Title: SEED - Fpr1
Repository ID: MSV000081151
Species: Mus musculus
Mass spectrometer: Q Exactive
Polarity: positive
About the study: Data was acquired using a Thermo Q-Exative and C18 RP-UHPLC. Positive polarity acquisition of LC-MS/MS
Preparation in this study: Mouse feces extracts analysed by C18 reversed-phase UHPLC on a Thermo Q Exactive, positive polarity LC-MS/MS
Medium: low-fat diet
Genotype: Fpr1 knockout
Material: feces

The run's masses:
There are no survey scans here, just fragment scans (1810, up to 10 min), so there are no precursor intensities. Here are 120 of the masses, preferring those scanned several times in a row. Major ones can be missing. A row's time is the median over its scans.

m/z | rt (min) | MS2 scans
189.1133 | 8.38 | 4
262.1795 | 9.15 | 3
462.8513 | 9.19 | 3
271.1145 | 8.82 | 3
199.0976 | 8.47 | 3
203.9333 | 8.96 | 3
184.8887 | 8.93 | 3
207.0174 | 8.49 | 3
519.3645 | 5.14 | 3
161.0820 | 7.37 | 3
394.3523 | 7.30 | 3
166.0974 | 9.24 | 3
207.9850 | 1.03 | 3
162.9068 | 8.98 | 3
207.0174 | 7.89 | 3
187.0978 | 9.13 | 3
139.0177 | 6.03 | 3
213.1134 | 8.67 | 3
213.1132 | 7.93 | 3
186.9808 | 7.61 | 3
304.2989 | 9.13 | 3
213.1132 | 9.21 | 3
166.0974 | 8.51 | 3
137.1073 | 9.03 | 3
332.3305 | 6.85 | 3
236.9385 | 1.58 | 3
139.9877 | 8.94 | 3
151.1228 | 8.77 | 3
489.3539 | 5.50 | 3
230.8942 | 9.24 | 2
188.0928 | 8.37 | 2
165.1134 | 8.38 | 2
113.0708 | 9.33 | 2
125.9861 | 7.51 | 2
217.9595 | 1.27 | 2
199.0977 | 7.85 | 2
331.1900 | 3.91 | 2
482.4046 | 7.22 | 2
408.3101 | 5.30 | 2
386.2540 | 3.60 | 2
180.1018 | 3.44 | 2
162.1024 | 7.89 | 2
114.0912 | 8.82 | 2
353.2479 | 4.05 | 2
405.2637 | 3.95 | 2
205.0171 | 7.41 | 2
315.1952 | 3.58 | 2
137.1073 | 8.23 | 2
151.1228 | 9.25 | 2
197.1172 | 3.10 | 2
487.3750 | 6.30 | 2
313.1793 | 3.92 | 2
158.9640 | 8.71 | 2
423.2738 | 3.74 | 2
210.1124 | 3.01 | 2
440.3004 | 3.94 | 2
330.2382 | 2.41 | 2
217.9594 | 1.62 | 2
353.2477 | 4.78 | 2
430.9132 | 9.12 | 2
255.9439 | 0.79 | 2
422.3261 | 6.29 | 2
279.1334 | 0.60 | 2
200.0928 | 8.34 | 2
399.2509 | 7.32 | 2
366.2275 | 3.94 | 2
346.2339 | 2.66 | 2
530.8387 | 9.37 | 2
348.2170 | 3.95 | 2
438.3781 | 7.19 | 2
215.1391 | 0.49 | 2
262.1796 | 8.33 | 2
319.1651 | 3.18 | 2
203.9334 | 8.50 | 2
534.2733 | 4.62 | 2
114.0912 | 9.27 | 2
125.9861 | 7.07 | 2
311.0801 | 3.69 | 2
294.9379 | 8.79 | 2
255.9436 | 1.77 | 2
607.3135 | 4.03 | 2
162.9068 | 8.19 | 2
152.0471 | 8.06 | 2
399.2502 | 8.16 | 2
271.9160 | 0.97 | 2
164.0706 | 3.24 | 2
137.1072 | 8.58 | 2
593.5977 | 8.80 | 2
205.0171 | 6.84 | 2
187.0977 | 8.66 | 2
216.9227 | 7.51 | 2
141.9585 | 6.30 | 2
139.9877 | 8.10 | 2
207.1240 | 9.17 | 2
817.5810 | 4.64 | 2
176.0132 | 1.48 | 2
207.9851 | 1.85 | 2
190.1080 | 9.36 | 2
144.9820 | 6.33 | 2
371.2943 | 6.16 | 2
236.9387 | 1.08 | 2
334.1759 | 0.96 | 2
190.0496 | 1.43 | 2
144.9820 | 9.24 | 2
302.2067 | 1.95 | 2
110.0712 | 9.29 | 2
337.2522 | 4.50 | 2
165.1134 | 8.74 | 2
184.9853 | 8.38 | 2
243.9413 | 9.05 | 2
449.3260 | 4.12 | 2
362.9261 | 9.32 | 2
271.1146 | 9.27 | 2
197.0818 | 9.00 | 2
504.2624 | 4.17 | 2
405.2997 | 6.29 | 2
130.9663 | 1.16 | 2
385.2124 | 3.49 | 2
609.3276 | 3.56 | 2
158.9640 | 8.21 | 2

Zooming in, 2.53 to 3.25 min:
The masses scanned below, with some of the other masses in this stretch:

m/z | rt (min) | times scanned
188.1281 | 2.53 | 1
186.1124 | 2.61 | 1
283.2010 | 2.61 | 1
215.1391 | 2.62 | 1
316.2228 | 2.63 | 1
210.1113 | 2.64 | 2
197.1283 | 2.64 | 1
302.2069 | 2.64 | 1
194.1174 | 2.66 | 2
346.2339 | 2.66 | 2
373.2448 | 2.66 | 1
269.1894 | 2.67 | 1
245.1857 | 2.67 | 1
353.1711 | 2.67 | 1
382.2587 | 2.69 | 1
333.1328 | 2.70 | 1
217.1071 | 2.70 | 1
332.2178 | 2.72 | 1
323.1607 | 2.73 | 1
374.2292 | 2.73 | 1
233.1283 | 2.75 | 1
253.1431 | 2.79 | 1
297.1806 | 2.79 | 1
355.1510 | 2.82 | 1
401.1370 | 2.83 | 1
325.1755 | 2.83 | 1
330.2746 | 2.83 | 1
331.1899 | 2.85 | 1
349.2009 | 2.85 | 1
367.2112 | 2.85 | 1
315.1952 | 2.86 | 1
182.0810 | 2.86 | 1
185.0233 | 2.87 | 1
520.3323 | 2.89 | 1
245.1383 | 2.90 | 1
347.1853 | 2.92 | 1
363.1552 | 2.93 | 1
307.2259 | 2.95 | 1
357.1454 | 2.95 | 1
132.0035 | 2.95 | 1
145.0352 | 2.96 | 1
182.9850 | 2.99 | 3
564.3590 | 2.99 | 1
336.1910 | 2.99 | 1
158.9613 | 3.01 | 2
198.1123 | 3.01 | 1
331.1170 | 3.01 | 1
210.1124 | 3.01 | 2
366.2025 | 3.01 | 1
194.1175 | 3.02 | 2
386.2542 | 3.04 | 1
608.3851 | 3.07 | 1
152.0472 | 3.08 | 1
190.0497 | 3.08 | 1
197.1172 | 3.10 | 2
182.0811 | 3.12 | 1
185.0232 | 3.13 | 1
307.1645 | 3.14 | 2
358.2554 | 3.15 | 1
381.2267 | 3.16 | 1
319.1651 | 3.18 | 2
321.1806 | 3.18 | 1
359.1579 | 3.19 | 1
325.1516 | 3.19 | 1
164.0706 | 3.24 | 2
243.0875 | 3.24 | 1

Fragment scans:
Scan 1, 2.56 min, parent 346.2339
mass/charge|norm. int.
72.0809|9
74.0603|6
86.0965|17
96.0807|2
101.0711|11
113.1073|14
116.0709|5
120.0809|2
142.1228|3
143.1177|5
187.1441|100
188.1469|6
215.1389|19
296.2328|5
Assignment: C16H32N3O5+; most likely C16H31N3O5 as [M+H]+. No structure assigned. Likely class: Polypeptides.
Fragment ions: 215.1389 = C10H19N2O3+ loss of C6H13NO2; 187.1441 = C9H19N2O2+ loss of C7H13NO3; 143.1177 = C7H15N2O+; 116.0709 = C5H10NO2+; 113.1073 = C6H13N2+; 101.0711 = C4H9N2O+; 86.0965 = C5H12N+; 74.0603 = C3H8NO+; 72.0809 = C4H10N+

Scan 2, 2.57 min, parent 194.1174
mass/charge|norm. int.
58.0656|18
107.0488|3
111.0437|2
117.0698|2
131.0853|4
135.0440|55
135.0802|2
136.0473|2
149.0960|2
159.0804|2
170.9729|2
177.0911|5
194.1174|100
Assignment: The ion is C11H16NO2+.
Fragment ions: 194.1174 = C11H16NO2+ (precursor); 177.0911 = C11H13O2+ loss of NH3; 159.0804 = C11H11O+ loss of H2O + NH3; 135.0440 = C8H7O2+ loss of C3H9N; 131.0853 = C10H11+ loss of CH5NO2; 107.0488 = C7H7O+ loss of C4H9NO; 58.0656 = C3H8N+ loss of C8H8O2

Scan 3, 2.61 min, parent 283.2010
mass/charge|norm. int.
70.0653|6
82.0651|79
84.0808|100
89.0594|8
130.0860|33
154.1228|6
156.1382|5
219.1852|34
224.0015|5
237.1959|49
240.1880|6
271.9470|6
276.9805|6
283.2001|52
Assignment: The ion is C15H27N2O3+. Likely class: Carboxylic acids and derivatives.
Fragment ions: 283.2001 = C15H27N2O3+ (precursor); 237.1959 = C14H25N2O+ loss of CH2O2; 219.1852 = C14H23N2+ loss of CH2O2 + H2O; 156.1382 = C9H18NO+ loss of C6H9NO2; 154.1228 = C9H16NO+ loss of C6H11NO2; 130.0860 = C6H12NO2+ loss of C9H15NO; 84.0808 = C5H10N+ loss of C10H17NO3; 82.0651 = C5H8N+; 70.0653 = C4H8N+

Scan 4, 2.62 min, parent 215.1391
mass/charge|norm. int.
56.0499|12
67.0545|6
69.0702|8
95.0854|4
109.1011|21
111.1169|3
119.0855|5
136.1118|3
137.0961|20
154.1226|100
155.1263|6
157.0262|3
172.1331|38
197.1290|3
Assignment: The ion is C10H19N2O3+.
Fragment ions: 172.1331 = C9H18NO2+ loss of HNCO; 154.1226 = C9H16NO+ loss of CH3NO2; 137.0961 = C9H13O+ loss of CH6N2O2; 119.0855 = C9H11+; 109.1011 = C8H13+ loss of C2H6N2O3; 69.0702 = C5H9+ loss of C5H10N2O3; 67.0545 = C5H7+ loss of C5H12N2O3; 56.0499 = C3H6N+ loss of C7H13NO3

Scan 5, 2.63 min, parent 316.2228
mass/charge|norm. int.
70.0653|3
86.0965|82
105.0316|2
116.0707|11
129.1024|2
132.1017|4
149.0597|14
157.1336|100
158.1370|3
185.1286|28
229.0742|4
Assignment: C15H30N3O4+; most likely C15H29N3O4 as [M+H]+. No structure assigned.
Chance of each structure for C15H29N3O4 [M+H]+: Ala-Ile-Ile, CCC(C)C(NC(=O)C(NC(=O)C(C)N)C(C)CC)C(=O)O, p=8%; Ala-Ile-Leu, CCC(C)C(NC(=O)C(C)N)C(=O)NC(CC(C)C)C(=O)O, p=6%; Ala-Leu-Ile, CCC(C)C(NC(=O)C(CC(C)C)NC(=O)C(C)N)C(=O)O, p=5%; Ala-Leu-Leu, CC(C)CC(NC(=O)C(CC(C)C)NC(=O)C(C)N)C(=O)O, p=3%; none of these, p=78%
Fragment ions: 185.1286 = C9H17N2O2+ loss of C6H13NO2; 157.1336 = C8H17N2O+ loss of C7H13NO3; 149.0597 = C9H9O2+; 116.0707 = C5H10NO2+; 86.0965 = C5H12N+

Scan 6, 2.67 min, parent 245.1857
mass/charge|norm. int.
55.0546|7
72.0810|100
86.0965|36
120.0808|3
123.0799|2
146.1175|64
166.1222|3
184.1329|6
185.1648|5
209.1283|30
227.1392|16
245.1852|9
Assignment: The ion is C12H25N2O3+. Likely class: Carboxylic acids and derivatives. Possibly formed in the source.
Fragment ions: 245.1852 = C12H25N2O3+ (precursor); 185.1648 = C10H21N2O+ loss of C2H4O2; 184.1329 = C10H18NO2+ loss of C2H7NO; 146.1175 = C7H16NO2+ loss of C5H9NO; 86.0965 = C5H12N+ loss of C7H13NO3; 72.0810 = C4H10N+ loss of C8H15NO3; 55.0546 = C4H7+ loss of C8H18N2O3

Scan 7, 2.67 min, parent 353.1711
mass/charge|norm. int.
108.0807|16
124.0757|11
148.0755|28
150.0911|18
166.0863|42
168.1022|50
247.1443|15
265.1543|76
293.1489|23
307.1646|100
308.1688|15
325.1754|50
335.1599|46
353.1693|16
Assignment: Formula C17H24N2O6 ([M+H]+), rings plus double bonds: 7. No structure assigned.
Fragment ions: 353.1693 = C17H25N2O6+ (precursor); 335.1599 = C17H23N2O5+ loss of H2O; 325.1754 = C16H25N2O5+ loss of CO; 307.1646 = C16H23N2O4+ loss of CH2O2; 293.1489 = C15H21N2O4+ loss of C2H4O2; 265.1543 = C14H21N2O3+ loss of C3H4O3; 247.1443 = C14H19N2O2+ loss of C3H6O4; 168.1022 = C9H14NO2+ loss of C8H11NO4; 166.0863 = C9H12NO2+ loss of C8H13NO4; 150.0911 = C9H12NO+; 148.0755 = C9H10NO+; 124.0757 = C7H10NO+; 108.0807 = C7H10N+

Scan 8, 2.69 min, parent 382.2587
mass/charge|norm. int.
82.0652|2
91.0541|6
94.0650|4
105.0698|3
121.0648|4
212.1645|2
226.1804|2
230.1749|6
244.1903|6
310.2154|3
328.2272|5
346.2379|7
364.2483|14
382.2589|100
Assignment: C21H36NO5+; most likely C21H35NO5 as [M+H]+. No structure assigned.
Fragment ions: 382.2589 = C21H36NO5+ (precursor); 364.2483 = C21H34NO4+ loss of H2O; 346.2379 = C21H32NO3+ loss of 2 H2O; 328.2272 = C21H30NO2+ loss of 3 H2O; 310.2154 = C21H28NO+; 244.1903 = C13H26NO3+ loss of C8H10O2; 230.1749 = C12H24NO3+ loss of C9H12O2; 226.1804 = C13H24NO2+ loss of C8H12O3; 212.1645 = C12H22NO2+ loss of C9H14O3; 121.0648 = C8H9O+; 105.0698 = C8H9+; 94.0650 = C6H8N+; 91.0541 = C7H7+; 82.0652 = C5H8N+

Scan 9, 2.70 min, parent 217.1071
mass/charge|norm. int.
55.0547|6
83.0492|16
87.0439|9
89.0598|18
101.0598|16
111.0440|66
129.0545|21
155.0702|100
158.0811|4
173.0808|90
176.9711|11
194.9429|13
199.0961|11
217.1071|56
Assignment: The ion is C10H17O5+.
Fragment ions: 217.1071 = C10H17O5+ (precursor); 199.0961 = C10H15O4+ loss of H2O; 173.0808 = C8H13O4+ loss of C2H4O; 155.0702 = C8H11O3+ loss of C2H6O2; 129.0545 = C6H9O3+ loss of C4H8O2; 111.0440 = C6H7O2+ loss of C4H10O3; 101.0598 = C5H9O2+ loss of C5H8O3; 89.0598 = C4H9O2+ loss of C6H8O3; 87.0439 = C4H7O2+ loss of C6H10O3; 83.0492 = C5H7O+ loss of C5H10O4; 55.0547 = C4H7+ loss of C6H10O5

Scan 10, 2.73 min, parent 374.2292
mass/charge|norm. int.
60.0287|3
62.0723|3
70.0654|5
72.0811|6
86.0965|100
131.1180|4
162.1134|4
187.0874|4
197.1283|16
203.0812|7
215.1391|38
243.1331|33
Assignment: C17H32N3O6+; most likely C17H31N3O6 as [M+H]+. No structure assigned.
Fragment ions: 243.1331 = C11H19N2O4+ loss of C6H13NO2; 215.1391 = C10H19N2O3+ loss of C7H13NO3; 203.0812 = C11H11N2O2+; 197.1283 = C10H17N2O2+ loss of C7H15NO4; 187.0874 = C11H11N2O+; 162.1134 = C7H16NO3+; 131.1180 = C6H15N2O+; 86.0965 = C5H12N+; 72.0811 = C4H10N+; 70.0654 = C4H8N+

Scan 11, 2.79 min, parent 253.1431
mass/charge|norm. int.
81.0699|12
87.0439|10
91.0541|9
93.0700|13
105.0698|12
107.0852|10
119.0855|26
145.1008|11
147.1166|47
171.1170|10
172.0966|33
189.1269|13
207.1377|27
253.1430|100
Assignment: C14H21O4+; most likely C14H20O4 as [M+H]+. No structure assigned.
Chance of each structure for C14H20O4 [M+H]+: 2-[3-(carboxymethyl)-1-adamantyl]acetic acid, O=C(O)CC12CC3CC(C1)CC(CC(=O)O)(C3)C2, p=18%; O=C(O)CC1CC2CC1C1C(CC(=O)O)CCC21, p=5%; 2-[1-(carboxymethyl)-2-adamantyl]acetic acid, O=C(O)CC1C2CC3CC(C2)CC1(CC(=O)O)C3, p=4%; none of these, p=73%
Fragment ions: 253.1430 = C14H21O4+ (precursor); 207.1377 = C13H19O2+ loss of CH2O2; 189.1269 = C13H17O+ loss of CH2O2 + H2O; 171.1170 = C13H15+; 147.1166 = C11H15+ loss of C3H6O4; 145.1008 = C11H13+ loss of C3H8O4; 119.0855 = C9H11+ loss of C5H10O4; 107.0852 = C8H11+ loss of C6H10O4; 105.0698 = C8H9+ loss of C6H12O4; 93.0700 = C7H9+ loss of C7H12O4; 91.0541 = C7H7+ loss of C7H14O4; 87.0439 = C4H7O2+ loss of C10H14O2; 81.0699 = C6H9+ loss of C8H12O4

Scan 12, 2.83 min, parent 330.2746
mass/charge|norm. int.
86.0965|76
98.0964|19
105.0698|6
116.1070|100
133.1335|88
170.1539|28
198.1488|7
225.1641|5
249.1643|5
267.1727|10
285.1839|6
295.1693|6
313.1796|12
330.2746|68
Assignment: C17H36N3O3+; most likely C17H35N3O3 as [M+H]+. No structure assigned. Likely class: Carboxylic acids and derivatives.
Fragment ions: 330.2746 = C17H36N3O3+ (precursor); 198.1488 = C11H20NO2+ loss of C6H16N2O; 170.1539 = C10H20NO+ loss of C7H16N2O2; 133.1335 = C6H17N2O+ loss of C11H19NO2; 116.1070 = C6H14NO+; 105.0698 = C8H9+; 98.0964 = C6H12N+; 86.0965 = C5H12N+

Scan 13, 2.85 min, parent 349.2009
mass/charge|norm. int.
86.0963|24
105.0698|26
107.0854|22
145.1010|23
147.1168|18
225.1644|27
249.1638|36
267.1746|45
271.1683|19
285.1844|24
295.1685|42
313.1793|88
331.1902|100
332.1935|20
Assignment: The ion is best explained as C20H29O5+.
Fragment ions: 331.1902 = C20H27O4+ loss of H2O; 313.1793 = C20H25O3+ loss of 2 H2O; 295.1685 = C20H23O2+ loss of 3 H2O; 285.1844 = C19H25O2+ loss of CH2O2 + H2O; 271.1683 = C18H23O2+ loss of C2H6O3; 267.1746 = C19H23O+; 249.1638 = C19H21+; 225.1644 = C17H21+ loss of C3H8O5; 147.1168 = C11H15+; 145.1010 = C11H13+; 107.0854 = C8H11+; 105.0698 = C8H9+

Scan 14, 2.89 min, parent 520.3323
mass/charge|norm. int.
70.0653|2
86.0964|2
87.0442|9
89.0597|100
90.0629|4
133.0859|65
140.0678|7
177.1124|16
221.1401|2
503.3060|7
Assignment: [M+NH4]+, C22H46O12, OCCOCCOCCOCCOCCOCCOCCOCCOCCOCCOCCO, undecaethylene glycol [level 2]. (Organic oxygen compounds > Organooxygen compounds).
Fragment ions: 503.3060 = C22H47O12+ loss of NH3; 177.1124 = C8H17O4+ (*CCOCCOCCOCCO); 133.0859 = C6H13O3+ (*CCOCCOCCO); 89.0597 = C4H9O2+ (*CCOCCO); 87.0442 = C4H7O2+

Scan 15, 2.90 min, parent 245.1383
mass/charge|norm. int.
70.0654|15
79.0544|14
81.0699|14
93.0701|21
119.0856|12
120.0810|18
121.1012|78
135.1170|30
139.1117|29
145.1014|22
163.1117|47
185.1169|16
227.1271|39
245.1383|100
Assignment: Level 4: C12H20O5 | [M+H]+.
Fragment ions: 245.1383 = C12H21O5+ (precursor); 227.1271 = C12H19O4+ loss of H2O; 185.1169 = C10H17O3+ loss of C2H4O2; 163.1117 = C11H15O+; 145.1014 = C11H13+; 139.1117 = C9H15O+ loss of C3H6O4; 135.1170 = C10H15+ loss of C2H6O5; 121.1012 = C9H13+ loss of C3H8O5; 119.0856 = C9H11+; 93.0701 = C7H9+ loss of C5H12O5; 81.0699 = C6H9+ loss of C6H12O5; 79.0544 = C6H7+ loss of C6H14O5

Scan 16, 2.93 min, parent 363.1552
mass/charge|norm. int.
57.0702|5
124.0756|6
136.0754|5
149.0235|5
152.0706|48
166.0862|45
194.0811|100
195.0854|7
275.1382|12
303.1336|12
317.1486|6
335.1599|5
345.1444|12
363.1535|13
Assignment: Ion formula probably C18H23N2O6+.
Fragment ions: 363.1535 = C18H23N2O6+ (precursor); 345.1444 = C18H21N2O5+ loss of H2O; 335.1599 = C17H23N2O5+ loss of CO; 317.1486 = C17H21N2O4+ loss of CH2O2; 303.1336 = C16H19N2O4+ loss of C2H4O2; 275.1382 = C15H19N2O3+ loss of C3H4O3; 194.0811 = C10H12NO3+ loss of C8H11NO3; 166.0862 = C9H12NO2+ loss of C9H11NO4; 152.0706 = C8H10NO2+; 149.0235 = C8H5O3+; 136.0754 = C8H10NO+; 124.0756 = C7H10NO+; 57.0702 = C4H9+

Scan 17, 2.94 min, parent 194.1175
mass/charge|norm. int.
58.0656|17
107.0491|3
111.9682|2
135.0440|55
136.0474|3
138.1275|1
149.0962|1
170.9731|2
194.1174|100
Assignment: Tentatively (4-carboxyphenyl)methyl-trimethylazanium, C[N+](C)(C)Cc1ccc(C(=O)O)cc1 (C11H16NO2, [M]+).
Chance of each structure for C11H16NO2 [M]+: (4-carboxyphenyl)methyl-trimethylazanium, C[N+](C)(C)Cc1ccc(C(=O)O)cc1, p=57%; (3-carboxyphenyl)methyl-trimethylazanium, C[N+](C)(C)Cc1cccc(C(=O)O)c1, p=6%; none of these, p=37%
Fragment ions: 194.1174 = C11H16NO2+ (precursor); 135.0440 = C8H7O2+ loss of C3H9N; 107.0491 = C7H7O+ loss of C4H9NO; 58.0656 = C3H8N+ loss of C8H8O2

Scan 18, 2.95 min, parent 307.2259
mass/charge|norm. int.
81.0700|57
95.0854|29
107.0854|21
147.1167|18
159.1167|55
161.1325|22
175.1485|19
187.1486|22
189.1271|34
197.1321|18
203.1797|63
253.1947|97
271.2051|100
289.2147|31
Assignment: C19H31O3+; most likely C19H30O3 as [M+H]+. No structure assigned. Likely class: Steroids and steroid derivatives.
Chance of each structure for C19H30O3 [M+H]+: CC12CC(O)C3C(CCC4CC(O)CCC43C)C1CCC2=O, p=12%; Androstenetriol, CC12CCC(O)CC1=CCC1C2CCC2(C)C(O)C(O)CC12, p=12%; 3beta,7alpha-dihydroxy-5alpha-androstan-17-one, CC12CCC3C(C(O)CC4CC(O)CCC43C)C1CCC2=O, p=7%; CC12CCC(O)CC1=CCC1C2CCC2(C)C(O)CC(O)C12, p=5%; CC12CCC3C(CC(O)C4CC(O)CCC43C)C1CCC2=O, p=4%; none of these, p=60%
Fragment ions: 271.2051 = C19H27O+ loss of 2 H2O; 253.1947 = C19H25+ loss of 3 H2O; 203.1797 = C15H23+ loss of C4H8O3; 189.1271 = C13H17O+ loss of C6H14O2; 187.1486 = C14H19+ loss of C5H12O3; 175.1485 = C13H19+ loss of C6H12O3; 161.1325 = C12H17+ loss of C7H14O3; 159.1167 = C12H15+ loss of C7H16O3; 147.1167 = C11H15+ loss of C8H16O3; 107.0854 = C8H11+; 95.0854 = C7H11+; 81.0700 = C6H9+

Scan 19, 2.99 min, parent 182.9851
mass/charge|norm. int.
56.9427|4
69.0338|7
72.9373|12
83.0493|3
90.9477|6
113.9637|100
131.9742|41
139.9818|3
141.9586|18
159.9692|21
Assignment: Likely inorganic or metal-containing ion.

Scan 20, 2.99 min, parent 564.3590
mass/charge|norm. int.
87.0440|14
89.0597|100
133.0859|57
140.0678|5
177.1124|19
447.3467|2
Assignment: Formula C24H50O13, ion [M+NH4]+. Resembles dodecaethylene glycol (OCCOCCOCCOCCOCCOCCOCCOCCOCCOCCOCCOCCO) but not peak for peak; possibly an isomer. Compound class: Organic oxygen compounds > Organooxygen compounds.
Fragment ions: 177.1124 = C8H17O4+; 133.0859 = C6H13O3+; 89.0597 = C4H9O2+; 87.0440 = C4H7O2+

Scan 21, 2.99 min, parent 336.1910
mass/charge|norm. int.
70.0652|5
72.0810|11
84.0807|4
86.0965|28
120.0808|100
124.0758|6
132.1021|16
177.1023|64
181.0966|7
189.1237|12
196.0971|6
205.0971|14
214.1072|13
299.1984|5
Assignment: C17H26N3O4+; most likely C17H25N3O4 as [M+H]+. No structure assigned.
Chance of each structure for C17H25N3O4 [M+H]+: Gly-Phe-Ile, CCC(C)C(NC(=O)C(Cc1ccccc1)NC(=O)CN)C(=O)O, p=14%; Gly-Phe-Leu, CC(C)CC(NC(=O)C(Cc1ccccc1)NC(=O)CN)C(=O)O, p=13%; Phe-Gly-Leu, CC(C)CC(NC(=O)CNC(=O)C(N)Cc1ccccc1)C(=O)O, p=4%; Phe-Gly-Ile, CCC(C)C(NC(=O)CNC(=O)C(N)Cc1ccccc1)C(=O)O, p=3%; none of these, p=66%
Fragment ions: 214.1072 = C10H16NO4+ loss of C7H10N2; 205.0971 = C11H13N2O2+ loss of C6H13NO2; 196.0971 = C10H14NO3+ loss of C7H12N2O; 189.1237 = C8H17N2O3+ loss of C9H9NO; 181.0966 = C9H13N2O2+ loss of C8H13NO2; 177.1023 = C10H13N2O+ loss of C7H13NO3; 132.1021 = C6H14NO2+; 124.0758 = C7H10NO+; 120.0808 = C8H10N+; 86.0965 = C5H12N+; 72.0810 = C4H10N+; 70.0652 = C4H8N+

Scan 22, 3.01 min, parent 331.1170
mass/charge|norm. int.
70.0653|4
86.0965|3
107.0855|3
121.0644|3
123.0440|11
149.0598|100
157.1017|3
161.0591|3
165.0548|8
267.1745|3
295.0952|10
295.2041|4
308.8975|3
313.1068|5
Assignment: C18H19O6+; most likely C18H18O6 as [M+H]+. No structure assigned. Likely class: Furanoid lignans.
Chance of each structure for C18H18O6 [M+H]+: 3,4-bis[(3,4-dihydroxyphenyl)methyl]oxolan-2-one, O=C1OCC(Cc2ccc(O)c(O)c2)C1Cc1ccc(O)c(O)c1, p=13%; O=C1OCC(Cc2cc(O)cc(O)c2)C1Cc1cc(O)cc(O)c1 (in silico), p=6%; none of these, p=81%
Fragment ions: 313.1068 = C18H17O5+ loss of H2O; 165.0548 = C9H9O3+ loss of C9H10O3; 149.0598 = C9H9O2+ loss of C9H10O4; 123.0440 = C7H7O2+

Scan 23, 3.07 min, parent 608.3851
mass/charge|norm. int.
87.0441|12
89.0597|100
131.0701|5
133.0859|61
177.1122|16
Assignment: Formula C26H54O14, ion [M+NH4]+. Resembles HO-PEG13-OH (OCCOCCOCCOCCOCCOCCOCCOCCOCCOCCOCCOCCOCCO) but not peak for peak; possibly an isomer.
Fragment ions: 177.1122 = C8H17O4+; 133.0859 = C6H13O3+; 89.0597 = C4H9O2+; 87.0441 = C4H7O2+

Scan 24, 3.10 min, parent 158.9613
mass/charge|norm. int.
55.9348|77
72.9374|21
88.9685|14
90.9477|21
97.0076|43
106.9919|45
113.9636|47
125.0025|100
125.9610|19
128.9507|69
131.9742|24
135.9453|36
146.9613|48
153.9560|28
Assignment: Likely salt cluster ion.

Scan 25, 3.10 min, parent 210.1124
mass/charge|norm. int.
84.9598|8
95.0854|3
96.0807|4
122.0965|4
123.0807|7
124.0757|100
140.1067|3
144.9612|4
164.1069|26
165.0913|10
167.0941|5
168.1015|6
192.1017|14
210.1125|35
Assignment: C11H16NO3+; most likely C11H15NO3 as [M+H]+. No structure assigned.
Fragment ions: 210.1125 = C11H16NO3+ (precursor); 192.1017 = C11H14NO2+ loss of H2O; 168.1015 = C9H14NO2+ loss of C2H2O; 165.0913 = C10H13O2+ loss of CH3NO; 164.1069 = C10H14NO+ loss of CH2O2; 124.0757 = C7H10NO+ loss of C4H6O2; 123.0807 = C8H11O+ loss of C3H5NO2; 96.0807 = C6H10N+ loss of C5H6O3

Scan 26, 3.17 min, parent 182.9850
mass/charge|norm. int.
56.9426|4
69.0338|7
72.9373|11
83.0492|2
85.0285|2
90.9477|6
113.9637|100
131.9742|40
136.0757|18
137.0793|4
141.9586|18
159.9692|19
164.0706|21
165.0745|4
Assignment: Likely inorganic or metal-containing ion.

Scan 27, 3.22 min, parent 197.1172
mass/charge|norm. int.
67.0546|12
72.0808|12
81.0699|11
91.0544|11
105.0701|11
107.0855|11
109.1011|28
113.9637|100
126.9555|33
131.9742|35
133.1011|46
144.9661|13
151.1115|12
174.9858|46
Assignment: C11H17O3+; most likely C11H16O3 as [M+H]+. No structure assigned. Much of the strong signal is not assigned to this ion.

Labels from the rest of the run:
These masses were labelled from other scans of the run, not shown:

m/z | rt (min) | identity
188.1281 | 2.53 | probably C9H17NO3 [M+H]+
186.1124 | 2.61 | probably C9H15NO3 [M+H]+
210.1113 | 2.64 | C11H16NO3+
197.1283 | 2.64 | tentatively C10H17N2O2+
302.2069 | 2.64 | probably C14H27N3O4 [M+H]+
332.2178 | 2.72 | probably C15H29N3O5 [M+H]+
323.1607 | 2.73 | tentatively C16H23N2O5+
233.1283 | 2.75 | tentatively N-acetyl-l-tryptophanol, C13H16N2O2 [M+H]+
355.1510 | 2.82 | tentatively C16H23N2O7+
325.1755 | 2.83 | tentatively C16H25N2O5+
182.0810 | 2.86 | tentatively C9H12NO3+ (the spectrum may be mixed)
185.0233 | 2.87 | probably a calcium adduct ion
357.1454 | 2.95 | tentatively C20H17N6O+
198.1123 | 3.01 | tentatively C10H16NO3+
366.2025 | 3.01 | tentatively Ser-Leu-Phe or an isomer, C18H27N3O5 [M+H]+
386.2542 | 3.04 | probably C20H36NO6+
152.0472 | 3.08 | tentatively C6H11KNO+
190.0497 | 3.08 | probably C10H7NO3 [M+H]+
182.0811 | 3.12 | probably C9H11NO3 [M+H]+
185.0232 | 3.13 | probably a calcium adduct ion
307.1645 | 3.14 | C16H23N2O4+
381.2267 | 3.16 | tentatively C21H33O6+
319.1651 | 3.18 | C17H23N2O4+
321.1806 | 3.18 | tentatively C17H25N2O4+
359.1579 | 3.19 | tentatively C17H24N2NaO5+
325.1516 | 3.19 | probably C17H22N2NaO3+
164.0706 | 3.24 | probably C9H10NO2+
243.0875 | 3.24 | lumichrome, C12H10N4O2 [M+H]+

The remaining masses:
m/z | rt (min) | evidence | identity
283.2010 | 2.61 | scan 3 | C15H27N2O3+
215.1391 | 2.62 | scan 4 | C10H19N2O3+
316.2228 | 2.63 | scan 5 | probably C15H29N3O4 [M+H]+
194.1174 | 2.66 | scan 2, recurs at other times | C11H16NO2+ (perhaps background, or a peak's tail)
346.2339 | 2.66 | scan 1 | probably C16H31N3O5 [M+H]+
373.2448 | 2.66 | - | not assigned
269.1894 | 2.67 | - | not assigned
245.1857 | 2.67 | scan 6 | C12H25N2O3+
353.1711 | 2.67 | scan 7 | probably C17H24N2O6 [M+H]+
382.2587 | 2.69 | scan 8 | probably C21H35NO5 [M+H]+
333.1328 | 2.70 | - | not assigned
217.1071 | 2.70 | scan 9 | C10H17O5+
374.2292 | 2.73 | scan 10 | probably C17H31N3O6 [M+H]+
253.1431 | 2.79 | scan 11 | probably C14H20O4 [M+H]+
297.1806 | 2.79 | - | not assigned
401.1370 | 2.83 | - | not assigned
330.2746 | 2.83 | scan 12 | probably C17H35N3O3 [M+H]+
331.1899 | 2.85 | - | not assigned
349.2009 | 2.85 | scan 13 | C20H29O5+
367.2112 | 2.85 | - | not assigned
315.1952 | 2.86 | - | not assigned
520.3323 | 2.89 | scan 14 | putatively undecaethylene glycol, C22H46O12 [M+NH4]+, usually a lab contaminant
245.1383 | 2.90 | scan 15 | probably C12H20O5 [M+H]+
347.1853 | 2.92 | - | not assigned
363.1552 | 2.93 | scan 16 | tentatively C18H23N2O6+
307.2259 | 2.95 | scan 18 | probably C19H30O3 [M+H]+
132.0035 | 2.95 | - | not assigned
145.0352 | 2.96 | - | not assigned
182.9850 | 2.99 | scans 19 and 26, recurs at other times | probably an inorganic or metal-containing ion (perhaps background, or a peak's tail)
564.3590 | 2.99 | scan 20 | tentatively dodecaethylene glycol or an isomer, C24H50O13 [M+NH4]+, usually a lab contaminant
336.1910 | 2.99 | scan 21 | probably C17H25N3O4 [M+H]+
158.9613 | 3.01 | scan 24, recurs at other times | probably a salt cluster ion (perhaps background, or a peak's tail)
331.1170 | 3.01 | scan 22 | probably C18H18O6 [M+H]+
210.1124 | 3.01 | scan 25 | probably C11H15NO3 [M+H]+
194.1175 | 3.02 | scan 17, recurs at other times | tentatively (4-carboxyphenyl)methyl-trimethylazanium, C11H16NO2 [M]+, usually a lab contaminant (perhaps background, or a peak's tail)
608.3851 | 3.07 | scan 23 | tentatively HO-PEG13-OH or an isomer, C26H54O14 [M+NH4]+, usually a lab contaminant
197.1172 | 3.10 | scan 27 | probably C11H16O3 [M+H]+ (the spectrum may be mixed)
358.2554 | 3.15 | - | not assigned